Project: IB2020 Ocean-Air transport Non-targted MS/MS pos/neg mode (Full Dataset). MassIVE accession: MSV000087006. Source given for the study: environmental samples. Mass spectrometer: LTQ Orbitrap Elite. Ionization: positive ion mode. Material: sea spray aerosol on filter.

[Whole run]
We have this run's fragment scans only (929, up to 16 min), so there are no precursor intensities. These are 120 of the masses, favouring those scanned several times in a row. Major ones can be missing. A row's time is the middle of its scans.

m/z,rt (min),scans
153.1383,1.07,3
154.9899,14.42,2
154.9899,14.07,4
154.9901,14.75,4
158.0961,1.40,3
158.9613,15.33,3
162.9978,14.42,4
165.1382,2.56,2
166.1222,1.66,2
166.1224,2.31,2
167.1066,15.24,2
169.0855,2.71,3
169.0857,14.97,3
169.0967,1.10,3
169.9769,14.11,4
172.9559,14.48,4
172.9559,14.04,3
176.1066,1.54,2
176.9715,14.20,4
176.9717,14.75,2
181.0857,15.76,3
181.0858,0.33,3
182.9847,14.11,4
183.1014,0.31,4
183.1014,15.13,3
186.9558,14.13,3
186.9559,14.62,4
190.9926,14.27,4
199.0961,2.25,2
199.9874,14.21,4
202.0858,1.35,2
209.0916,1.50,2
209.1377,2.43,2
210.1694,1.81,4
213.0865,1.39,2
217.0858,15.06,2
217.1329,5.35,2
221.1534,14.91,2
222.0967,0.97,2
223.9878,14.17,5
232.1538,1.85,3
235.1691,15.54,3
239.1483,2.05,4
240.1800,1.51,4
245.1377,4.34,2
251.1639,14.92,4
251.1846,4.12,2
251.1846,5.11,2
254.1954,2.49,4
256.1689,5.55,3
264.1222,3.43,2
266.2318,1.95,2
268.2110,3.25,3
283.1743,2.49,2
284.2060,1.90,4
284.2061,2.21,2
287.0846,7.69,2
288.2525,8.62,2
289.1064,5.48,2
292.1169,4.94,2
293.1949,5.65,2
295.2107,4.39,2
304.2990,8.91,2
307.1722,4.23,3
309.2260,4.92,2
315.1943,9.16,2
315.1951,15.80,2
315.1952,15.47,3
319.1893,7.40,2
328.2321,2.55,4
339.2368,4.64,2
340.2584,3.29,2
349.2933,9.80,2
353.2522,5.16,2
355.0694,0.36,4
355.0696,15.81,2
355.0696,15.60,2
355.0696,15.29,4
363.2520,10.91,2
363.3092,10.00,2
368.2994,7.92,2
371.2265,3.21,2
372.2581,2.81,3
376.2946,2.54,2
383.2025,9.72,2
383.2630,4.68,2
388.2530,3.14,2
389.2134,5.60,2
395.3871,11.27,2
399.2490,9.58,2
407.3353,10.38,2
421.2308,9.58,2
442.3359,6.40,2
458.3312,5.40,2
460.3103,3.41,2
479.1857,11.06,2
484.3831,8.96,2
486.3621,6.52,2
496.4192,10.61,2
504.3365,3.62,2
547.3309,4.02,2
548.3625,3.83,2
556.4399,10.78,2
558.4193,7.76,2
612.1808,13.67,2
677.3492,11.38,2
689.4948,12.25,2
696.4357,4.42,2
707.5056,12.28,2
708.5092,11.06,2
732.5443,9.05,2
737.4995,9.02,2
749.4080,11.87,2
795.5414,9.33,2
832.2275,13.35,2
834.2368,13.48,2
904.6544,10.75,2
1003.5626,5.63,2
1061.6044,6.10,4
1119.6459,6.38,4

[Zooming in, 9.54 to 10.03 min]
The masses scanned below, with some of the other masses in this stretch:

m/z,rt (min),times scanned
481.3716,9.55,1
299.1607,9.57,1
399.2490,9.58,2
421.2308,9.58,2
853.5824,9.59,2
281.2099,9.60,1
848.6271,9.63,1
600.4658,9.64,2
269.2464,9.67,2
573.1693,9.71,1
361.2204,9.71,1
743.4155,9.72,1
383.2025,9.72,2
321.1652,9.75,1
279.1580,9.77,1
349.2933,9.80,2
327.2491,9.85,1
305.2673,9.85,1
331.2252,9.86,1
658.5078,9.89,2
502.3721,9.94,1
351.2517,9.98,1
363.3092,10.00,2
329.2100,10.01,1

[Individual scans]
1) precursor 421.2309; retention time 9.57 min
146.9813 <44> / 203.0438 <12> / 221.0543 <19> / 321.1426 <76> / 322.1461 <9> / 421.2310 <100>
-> C18H39NaO7P+; most likely C18H39O7P as [M+Na]+. No structure assigned. Likely class: Organic phosphoric acids and derivatives.
Peaks: 421.2310 = C18H39NaO7P+ precursor; 321.1426 = C12H27NaO6P+; 221.0543 = C6H15NaO5P+; 203.0438 = C6H13NaO4P+; 146.9813 = C2H5NaO4P+
Ranked candidates for C18H39O7P [M+Na]+: 0.17 Tri(butoxyethyl)phosphate, CCCCOCCOP(=O)(OCCOCCCC)OCCOCCCC; 0.83 other

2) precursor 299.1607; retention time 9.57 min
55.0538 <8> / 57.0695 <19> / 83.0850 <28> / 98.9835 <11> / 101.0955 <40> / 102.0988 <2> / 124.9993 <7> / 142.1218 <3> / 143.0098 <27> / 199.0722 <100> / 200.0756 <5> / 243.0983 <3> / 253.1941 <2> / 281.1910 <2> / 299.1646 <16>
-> Level 2: Bis(2-butoxyethyl) hydrogen phosphate | C12H27O6P | [M+H]+ | CCCCOCCOP(=O)(O)OCCOCCCC.
Peaks: 243.0983 = C8H20O6P+ from *OCCOP(=O)(O)OCCOCCCC; 199.0722 = C6H16O5P+ from *OP(=O)(O)OCCOCCCC; 143.0098 = C2H8O5P+; 101.0955 = C6H13O+ from *CCOCCCC; 98.9835 = H4O4P+; 83.0850 = C6H11+; 57.0695 = C4H9+ from *CCCC; 55.0538 = C4H7+

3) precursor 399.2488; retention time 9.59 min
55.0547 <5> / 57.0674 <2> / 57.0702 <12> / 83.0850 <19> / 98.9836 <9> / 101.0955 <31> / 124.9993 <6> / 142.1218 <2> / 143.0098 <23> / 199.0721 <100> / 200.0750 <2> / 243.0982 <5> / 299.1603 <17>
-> Elutes with scan 1, and together they fit one molecule, C18H39O7P, as [M+Na]+ there and [M+H]+ here. Level 2: Tri(butoxyethyl)phosphate | C18H39O7P | [M+H]+ | CCCCOCCOP(=O)(OCCOCCCC)OCCOCCCC.
Peaks: 299.1603 = C12H28O6P+; 243.0982 = C8H20O6P+; 199.0721 = C6H16O5P+; 143.0098 = C2H8O5P+; 124.9993 = C2H6O4P+; 101.0955 = C6H13O+; 98.9836 = H4O4P+; 83.0850 = C6H11+; 57.0702 = C4H9+

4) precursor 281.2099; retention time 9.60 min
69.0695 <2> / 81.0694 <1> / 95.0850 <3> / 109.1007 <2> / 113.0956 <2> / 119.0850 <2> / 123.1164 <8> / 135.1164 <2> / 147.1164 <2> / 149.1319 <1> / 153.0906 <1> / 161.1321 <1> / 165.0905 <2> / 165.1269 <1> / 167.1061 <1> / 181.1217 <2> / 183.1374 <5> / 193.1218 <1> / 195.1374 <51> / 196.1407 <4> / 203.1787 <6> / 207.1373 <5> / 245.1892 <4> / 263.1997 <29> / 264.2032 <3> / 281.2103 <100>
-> The ion is C17H29O3+.
Peaks: 281.2103 = C17H29O3+ precursor; 263.1997 = C17H27O2+; 245.1892 = C17H25O+; 207.1373 = C13H19O2+; 203.1787 = C15H23+; 195.1374 = C12H19O2+; 183.1374 = C11H19O2+; 181.1217 = C11H17O2+; 165.0905 = C10H13O2+; 123.1164 = C9H15+; 113.0956 = C7H13O+; 95.0850 = C7H11+; 69.0695 = C5H9+

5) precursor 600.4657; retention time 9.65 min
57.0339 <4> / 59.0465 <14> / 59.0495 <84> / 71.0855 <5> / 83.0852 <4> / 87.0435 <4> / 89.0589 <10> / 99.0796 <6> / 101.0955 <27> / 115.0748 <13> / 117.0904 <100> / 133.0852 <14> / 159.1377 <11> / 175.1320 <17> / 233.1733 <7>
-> C30H66NO10+; most likely C30H62O10 as [M+NH4]+. No structure assigned. Likely class: Organooxygen compounds.
Peaks: 233.1733 = C12H25O4+; 175.1320 = C9H19O3+; 159.1377 = C9H19O2+; 133.0852 = C6H13O3+; 117.0904 = C6H13O2+; 115.0748 = C6H11O2+; 101.0955 = C6H13O+; 99.0796 = C6H11O+; 89.0589 = C4H9O2+; 87.0435 = C4H7O2+; 71.0855 = C5H11+; 59.0495 = C3H7O+

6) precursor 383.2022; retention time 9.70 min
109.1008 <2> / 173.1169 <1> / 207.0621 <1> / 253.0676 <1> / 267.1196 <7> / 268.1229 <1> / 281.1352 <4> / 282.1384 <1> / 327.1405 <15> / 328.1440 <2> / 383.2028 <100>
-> Likely Tributyl citrate, CCCCOC(=O)CC(O)(CC(=O)OCCCC)C(=O)OCCCC (C18H32O7, [M+Na]+). Likely class: Carboxylic acids and derivatives.
Peaks: 383.2028 = C18H32NaO7+ precursor; 327.1405 = C14H24NaO7+; 281.1352 = C13H22NaO5+; 267.1196 = C12H20NaO5+; 253.0676 = C10H14NaO6+; 207.0621 = C9H12NaO4+; 173.1169 = C9H17O3+; 109.1008 = C8H13+
Ranked candidates for C18H32O7 [M+Na]+: 0.86 Tributyl citrate, CCCCOC(=O)CC(O)(CC(=O)OCCCC)C(=O)OCCCC; 0.06 tris(2-methylpropyl) 2-hydroxypropane-1,2,3-tricarboxylate, CC(C)COC(=O)CC(O)(CC(=O)OCC(C)C)C(=O)OCC(C)C; 0.08 other

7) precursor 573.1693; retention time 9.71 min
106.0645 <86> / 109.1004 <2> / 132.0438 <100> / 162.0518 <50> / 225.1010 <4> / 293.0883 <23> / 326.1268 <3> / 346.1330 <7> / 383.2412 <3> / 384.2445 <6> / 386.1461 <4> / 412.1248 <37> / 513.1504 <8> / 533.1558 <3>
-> Tentatively O=C(Nc1ccc(Cc2ccc(NC(=O)Nc3ccccc3C(F)(F)F)cc2)cc1)Nc1ccccc1C(F)(F)F (C29H22F6N4O2, [M+H]+). Likely class: Benzene and substituted derivatives.
Peaks: 412.1248 = C22H17F3N3O2+; 225.1010 = C14H13N2O+; 162.0518 = C7H7F3N+; 132.0438 = C8H6NO+; 106.0645 = C7H8N+
Ranked candidates for C29H22F6N4O2 [M+H]+: 0.56 O=C(Nc1ccc(Cc2ccc(NC(=O)Nc3ccccc3C(F)(F)F)cc2)cc1)Nc1ccccc1C(F)(F)F; 0.11 O=C(Nc1ccc(Cc2ccc(NC(=O)Nc3cccc(C(F)(F)F)c3)cc2)cc1)Nc1cccc(C(F)(F)F)c1; 0.33 other

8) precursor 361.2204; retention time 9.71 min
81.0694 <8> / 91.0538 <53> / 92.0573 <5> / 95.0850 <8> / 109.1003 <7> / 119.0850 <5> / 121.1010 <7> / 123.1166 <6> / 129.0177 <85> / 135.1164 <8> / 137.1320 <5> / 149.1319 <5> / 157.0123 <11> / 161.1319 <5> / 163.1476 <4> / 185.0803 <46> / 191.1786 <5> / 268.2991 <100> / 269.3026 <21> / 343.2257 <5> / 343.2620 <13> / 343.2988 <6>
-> Elutes with scan 6, and together they fit one molecule, C18H32O7, as [M+Na]+ there and [M+H]+ here. The ion is then C18H33O7+.
Peaks: 191.1786 = C14H23+; 185.0803 = C9H13O4+; 163.1476 = C12H19+; 161.1319 = C12H17+; 157.0123 = C6H5O5+; 149.1319 = C11H17+; 137.1320 = C10H17+; 135.1164 = C10H15+; 129.0177 = C5H5O4+; 123.1166 = C9H15+; 121.1010 = C9H13+; 119.0850 = C9H11+; 109.1003 = C8H13+; 95.0850 = C7H11+; 91.0538 = C7H7+; 81.0694 = C6H9+

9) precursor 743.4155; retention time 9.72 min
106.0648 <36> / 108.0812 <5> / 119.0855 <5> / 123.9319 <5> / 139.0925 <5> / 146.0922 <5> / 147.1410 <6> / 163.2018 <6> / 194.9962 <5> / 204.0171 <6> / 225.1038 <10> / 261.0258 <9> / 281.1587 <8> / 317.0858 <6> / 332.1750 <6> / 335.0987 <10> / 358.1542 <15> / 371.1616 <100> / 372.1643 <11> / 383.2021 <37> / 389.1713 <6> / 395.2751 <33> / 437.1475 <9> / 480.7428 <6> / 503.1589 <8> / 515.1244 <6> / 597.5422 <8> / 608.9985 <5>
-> Appears at about the same time as scan 6, and the two masses fit one molecule, C18H32O7, as [M+Na]+ there and [2M+Na]+ here. Likely Tributyl citrate, CCCCOC(=O)CC(O)(CC(=O)OCCCC)C(=O)OCCCC (C18H32O7, [2M+Na]+). Another ion of the same compound would help confirm this.
Peaks: 395.2751 = C21H40NaO5+; 383.2021 = C18H32NaO7+; 371.1616 = C25H23O3+; 358.1542 = C24H22O3+•; 317.0858 = C13H17O9+; 281.1587 = C12H25O7+; 119.0855 = C9H11+

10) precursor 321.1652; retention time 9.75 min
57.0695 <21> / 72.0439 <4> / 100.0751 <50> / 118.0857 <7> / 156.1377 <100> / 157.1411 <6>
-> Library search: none. Tentative formulas, best first: C13H25N2O7+ 0.56. If right, neutral C13H24N2O7, [M+H]+. If C13H25N2O7+: assigned ions: 156.1377 C9H18NO+, 118.0857 C5H12NO2+, 100.0751 C5H10NO+, 72.0439 C3H6NO+, 57.0695 C4H9+.

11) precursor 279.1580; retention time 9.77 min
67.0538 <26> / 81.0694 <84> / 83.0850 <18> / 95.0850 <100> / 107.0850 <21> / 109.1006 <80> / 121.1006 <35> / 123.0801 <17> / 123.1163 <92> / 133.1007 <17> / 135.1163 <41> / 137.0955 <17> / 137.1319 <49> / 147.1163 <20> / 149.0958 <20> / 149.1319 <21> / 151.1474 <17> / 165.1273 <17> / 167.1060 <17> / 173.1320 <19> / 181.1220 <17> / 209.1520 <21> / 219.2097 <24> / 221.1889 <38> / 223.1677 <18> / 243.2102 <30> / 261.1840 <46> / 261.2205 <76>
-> C16H23O4+; most likely C16H22O4 as [M+H]+. No structure assigned.
Peaks: 223.1677 = C14H23O2+; 209.1520 = C13H21O2+; 181.1220 = C11H17O2+; 173.1320 = C13H17+; 167.1060 = C10H15O2+; 165.1273 = C11H17O+; 151.1474 = C11H19+; 149.1319 = C11H17+; 149.0958 = C10H13O+; 147.1163 = C11H15+; 137.1319 = C10H17+; 137.0955 = C9H13O+; 135.1163 = C10H15+; 133.1007 = C10H13+; 123.1163 = C9H15+; 123.0801 = C8H11O+; 121.1006 = C9H13+; 109.1006 = C8H13+; 107.0850 = C8H11+; 95.0850 = C7H11+; 83.0850 = C6H11+; 81.0694 = C6H9+; 67.0538 = C5H7+

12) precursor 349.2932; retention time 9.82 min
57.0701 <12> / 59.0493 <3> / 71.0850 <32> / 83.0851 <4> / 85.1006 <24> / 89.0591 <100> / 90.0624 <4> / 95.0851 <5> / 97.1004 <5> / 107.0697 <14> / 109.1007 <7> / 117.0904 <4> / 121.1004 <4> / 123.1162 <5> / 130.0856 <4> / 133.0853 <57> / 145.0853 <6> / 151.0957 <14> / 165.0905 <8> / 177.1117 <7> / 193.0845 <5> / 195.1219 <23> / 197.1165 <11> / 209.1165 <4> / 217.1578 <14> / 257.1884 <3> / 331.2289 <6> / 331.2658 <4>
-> C19H41O5+; most likely C19H40O5 as [M+H]+. No structure assigned. Likely class: Organooxygen compounds.
Peaks: 195.1219 = C8H19O5+; 151.0957 = C6H15O4+; 145.0853 = C7H13O3+; 123.1162 = C9H15+; 121.1004 = C9H13+; 109.1007 = C8H13+; 107.0697 = C4H11O3+; 97.1004 = C7H13+; 95.0851 = C7H11+; 85.1006 = C6H13+; 83.0851 = C6H11+; 71.0850 = C5H11+; 57.0701 = C4H9+
Ranked candidates for C19H40O5 [M+H]+: 0.43 2-[2-[2-(2-undecoxyethoxy)ethoxy]ethoxy]ethanol, CCCCCCCCCCCOCCOCCOCCOCCO; 0.57 other

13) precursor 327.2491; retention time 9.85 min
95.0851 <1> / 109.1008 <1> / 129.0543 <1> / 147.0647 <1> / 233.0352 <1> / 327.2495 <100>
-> The ion is C17H36NaO4+. Another ion of the same compound would help confirm this.

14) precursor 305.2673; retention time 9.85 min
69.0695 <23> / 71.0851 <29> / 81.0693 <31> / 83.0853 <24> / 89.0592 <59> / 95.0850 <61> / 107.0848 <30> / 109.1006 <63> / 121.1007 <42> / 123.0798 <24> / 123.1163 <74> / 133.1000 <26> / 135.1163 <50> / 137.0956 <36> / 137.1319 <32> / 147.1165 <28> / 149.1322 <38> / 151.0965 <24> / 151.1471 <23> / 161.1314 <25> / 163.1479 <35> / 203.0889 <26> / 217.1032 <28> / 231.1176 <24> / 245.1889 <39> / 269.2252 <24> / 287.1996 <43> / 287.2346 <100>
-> C17H37O4+; most likely C17H36O4 as [M+H]+. No structure assigned. A better scan would help confirm this.
Peaks: 163.1479 = C12H19+; 161.1314 = C12H17+; 151.1471 = C11H19+; 151.0965 = C6H15O4+; 149.1322 = C11H17+; 147.1165 = C11H15+; 137.1319 = C10H17+; 137.0956 = C9H13O+; 135.1163 = C10H15+; 133.1000 = C10H13+; 123.1163 = C9H15+; 123.0798 = C8H11O+; 121.1007 = C9H13+; 109.1006 = C8H13+; 107.0848 = C8H11+; 95.0850 = C7H11+; 83.0853 = C6H11+; 81.0693 = C6H9+; 71.0851 = C5H11+; 69.0695 = C5H9+
Ranked candidates for C17H36O4 [M+H]+: 0.16 2-[2-(2-undecoxyethoxy)ethoxy]ethanol, CCCCCCCCCCCOCCOCCOCCO; 0.84 other

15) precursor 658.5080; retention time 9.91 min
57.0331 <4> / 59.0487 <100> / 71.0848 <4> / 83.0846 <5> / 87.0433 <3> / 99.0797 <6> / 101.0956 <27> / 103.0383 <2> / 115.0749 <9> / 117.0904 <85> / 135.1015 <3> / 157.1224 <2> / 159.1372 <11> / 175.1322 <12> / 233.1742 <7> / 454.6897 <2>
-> C33H72NO11+; most likely C33H68O11 as [M+NH4]+. No structure assigned. Likely class: Organooxygen compounds. A better scan would help confirm this.
Peaks: 233.1742 = C12H25O4+; 175.1322 = C9H19O3+; 159.1372 = C9H19O2+; 117.0904 = C6H13O2+; 115.0749 = C6H11O2+; 101.0956 = C6H13O+; 99.0797 = C6H11O+; 83.0846 = C6H11+; 59.0487 = C3H7O+
Ranked candidates for C33H68O11 [M+NH4]+: 0.22 CCCOC(C)COC(C)COC(C)COC(C)COC(C)COC(C)COC(C)COC(C)COC(C)COC(C)CO; 0.10 CC(O)COC(C)COC(C)COC(C)COC(C)COC(C)COC(C)COC(C)COC(C)COC(C)COC(C)C (in silico); 0.68 other

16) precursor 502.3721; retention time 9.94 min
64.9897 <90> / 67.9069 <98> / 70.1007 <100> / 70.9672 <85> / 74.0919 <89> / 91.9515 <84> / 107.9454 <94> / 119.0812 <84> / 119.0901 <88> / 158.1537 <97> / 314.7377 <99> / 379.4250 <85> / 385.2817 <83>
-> The ion is C27H52NO7+. A better scan would help confirm this.

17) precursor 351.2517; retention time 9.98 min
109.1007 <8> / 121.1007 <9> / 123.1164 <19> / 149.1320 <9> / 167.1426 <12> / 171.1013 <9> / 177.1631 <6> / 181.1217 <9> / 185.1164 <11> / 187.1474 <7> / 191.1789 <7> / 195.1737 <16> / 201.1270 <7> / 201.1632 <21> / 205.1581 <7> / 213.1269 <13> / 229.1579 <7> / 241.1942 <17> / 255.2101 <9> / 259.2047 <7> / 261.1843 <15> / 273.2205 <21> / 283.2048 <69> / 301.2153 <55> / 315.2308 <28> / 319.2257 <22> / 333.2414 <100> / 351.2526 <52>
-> The ion is C21H35O4+.
Peaks: 351.2526 = C21H35O4+ precursor; 333.2414 = C21H33O3+; 319.2257 = C20H31O3+; 315.2308 = C21H31O2+; 301.2153 = C20H29O2+; 283.2048 = C20H27O+; 273.2205 = C19H29O+; 261.1843 = C17H25O2+; 259.2047 = C18H27O+; 255.2101 = C19H27+; 241.1942 = C18H25+; 205.1581 = C14H21O+; 201.1632 = C15H21+; 195.1737 = C13H23O+; 191.1789 = C14H23+; 187.1474 = C14H19+; 185.1164 = C10H17O3+; 181.1217 = C11H17O2+; 177.1631 = C13H21+; 171.1013 = C9H15O3+; 167.1426 = C11H19O+; 149.1320 = C11H17+; 123.1164 = C9H15+; 121.1007 = C9H13+; 109.1007 = C8H13+

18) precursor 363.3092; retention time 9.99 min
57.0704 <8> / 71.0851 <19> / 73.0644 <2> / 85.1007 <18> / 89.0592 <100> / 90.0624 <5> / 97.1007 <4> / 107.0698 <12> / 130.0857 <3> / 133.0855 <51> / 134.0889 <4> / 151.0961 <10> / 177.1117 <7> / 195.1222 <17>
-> Tentatively 3,6,9,12-Tetraoxatetracosan-1-ol, CCCCCCCCCCCCOCCOCCOCCOCCO or a related isomer (C20H42O5, [M+H]+). Likely class: Organooxygen compounds.
Peaks: 195.1222 = C8H19O5+; 151.0961 = C6H15O4+; 107.0698 = C4H11O3+; 85.1007 = C6H13+; 71.0851 = C5H11+; 57.0704 = C4H9+

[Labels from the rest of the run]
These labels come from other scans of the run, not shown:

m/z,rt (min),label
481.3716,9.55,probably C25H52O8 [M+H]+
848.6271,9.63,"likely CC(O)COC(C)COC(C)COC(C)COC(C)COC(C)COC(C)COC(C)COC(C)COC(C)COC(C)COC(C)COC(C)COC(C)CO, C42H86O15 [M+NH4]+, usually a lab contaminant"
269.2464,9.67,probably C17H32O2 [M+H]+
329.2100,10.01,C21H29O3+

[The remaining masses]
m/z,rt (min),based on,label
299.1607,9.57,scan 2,"putatively Bis(2-butoxyethyl) hydrogen phosphate, C12H27O6P [M+H]+, usually a lab contaminant"
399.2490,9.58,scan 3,"putatively Tri(butoxyethyl)phosphate, C18H39O7P [M+H]+, usually a lab contaminant"
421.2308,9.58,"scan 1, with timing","probably [M+Na]+ of the molecule that gives 399.2490 (putatively Tri(butoxyethyl)phosphate), usually a lab contaminant"
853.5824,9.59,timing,"probably [M+Na]+ of the molecule that gives 848.6271 (C42H86O15), usually a lab contaminant"
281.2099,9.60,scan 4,C17H29O3+
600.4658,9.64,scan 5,probably C30H62O10 [M+NH4]+
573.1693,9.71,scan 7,"tentatively O=C(Nc1ccc(Cc2ccc(NC(=O)Nc3ccccc3C(F)(F)F)cc2)cc1)Nc1ccccc1C(F)(F)F, C29H22F6N4O2 [M+H]+"
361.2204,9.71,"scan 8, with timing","probably [M+H]+ of the molecule that gives 383.2025 (likely Tributyl citrate), usually a lab contaminant"
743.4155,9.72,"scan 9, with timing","probably [2M+Na]+ of the molecule that gives 383.2025 (likely Tributyl citrate), usually a lab contaminant"
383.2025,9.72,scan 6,"likely Tributyl citrate, C18H32O7 [M+Na]+, usually a lab contaminant"
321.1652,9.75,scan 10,unknown
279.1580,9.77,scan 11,probably C16H22O4 [M+H]+
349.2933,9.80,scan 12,probably C19H40O5 [M+H]+
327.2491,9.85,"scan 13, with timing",probably [M+Na]+ of the molecule that gives 305.2673 (C17H36O4)
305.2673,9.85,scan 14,probably C17H36O4 [M+H]+
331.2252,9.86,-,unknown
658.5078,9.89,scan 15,probably C33H68O11 [M+NH4]+
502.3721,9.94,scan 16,probably C27H52NO7+
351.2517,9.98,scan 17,C21H35O4+
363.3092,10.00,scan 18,"tentatively 3,6,9,12-Tetraoxatetracosan-1-ol or an isomer, C20H42O5 [M+H]+, usually a lab contaminant"

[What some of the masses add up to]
- At 9.58 min, 2 masses probably come from one molecule, putatively Tri(butoxyethyl)phosphate (C18H39O7P), usually a lab contaminant: 399.2490 [M+H]+ and 421.2308 [M+Na]+.
- At 9.63 min, 2 masses probably come from one molecule, likely CC(O)COC(C)COC(C)COC(C)COC(C)COC(C)COC(C)COC(C)COC(C)COC(C)COC(C)COC(C)COC(C)COC(C)CO (C42H86O15), usually a lab contaminant: 848.6271 [M+NH4]+ and 853.5824 [M+Na]+.
- At 9.72 min, 3 masses probably come from one molecule, likely Tributyl citrate (C18H32O7), usually a lab contaminant: 383.2025 [M+Na]+, 361.2204 [M+H]+ and 743.4155 [2M+Na]+.
- At 9.85 min, 2 masses probably come from one molecule, C17H36O4: 305.2673 [M+H]+ and 327.2491 [M+Na]+.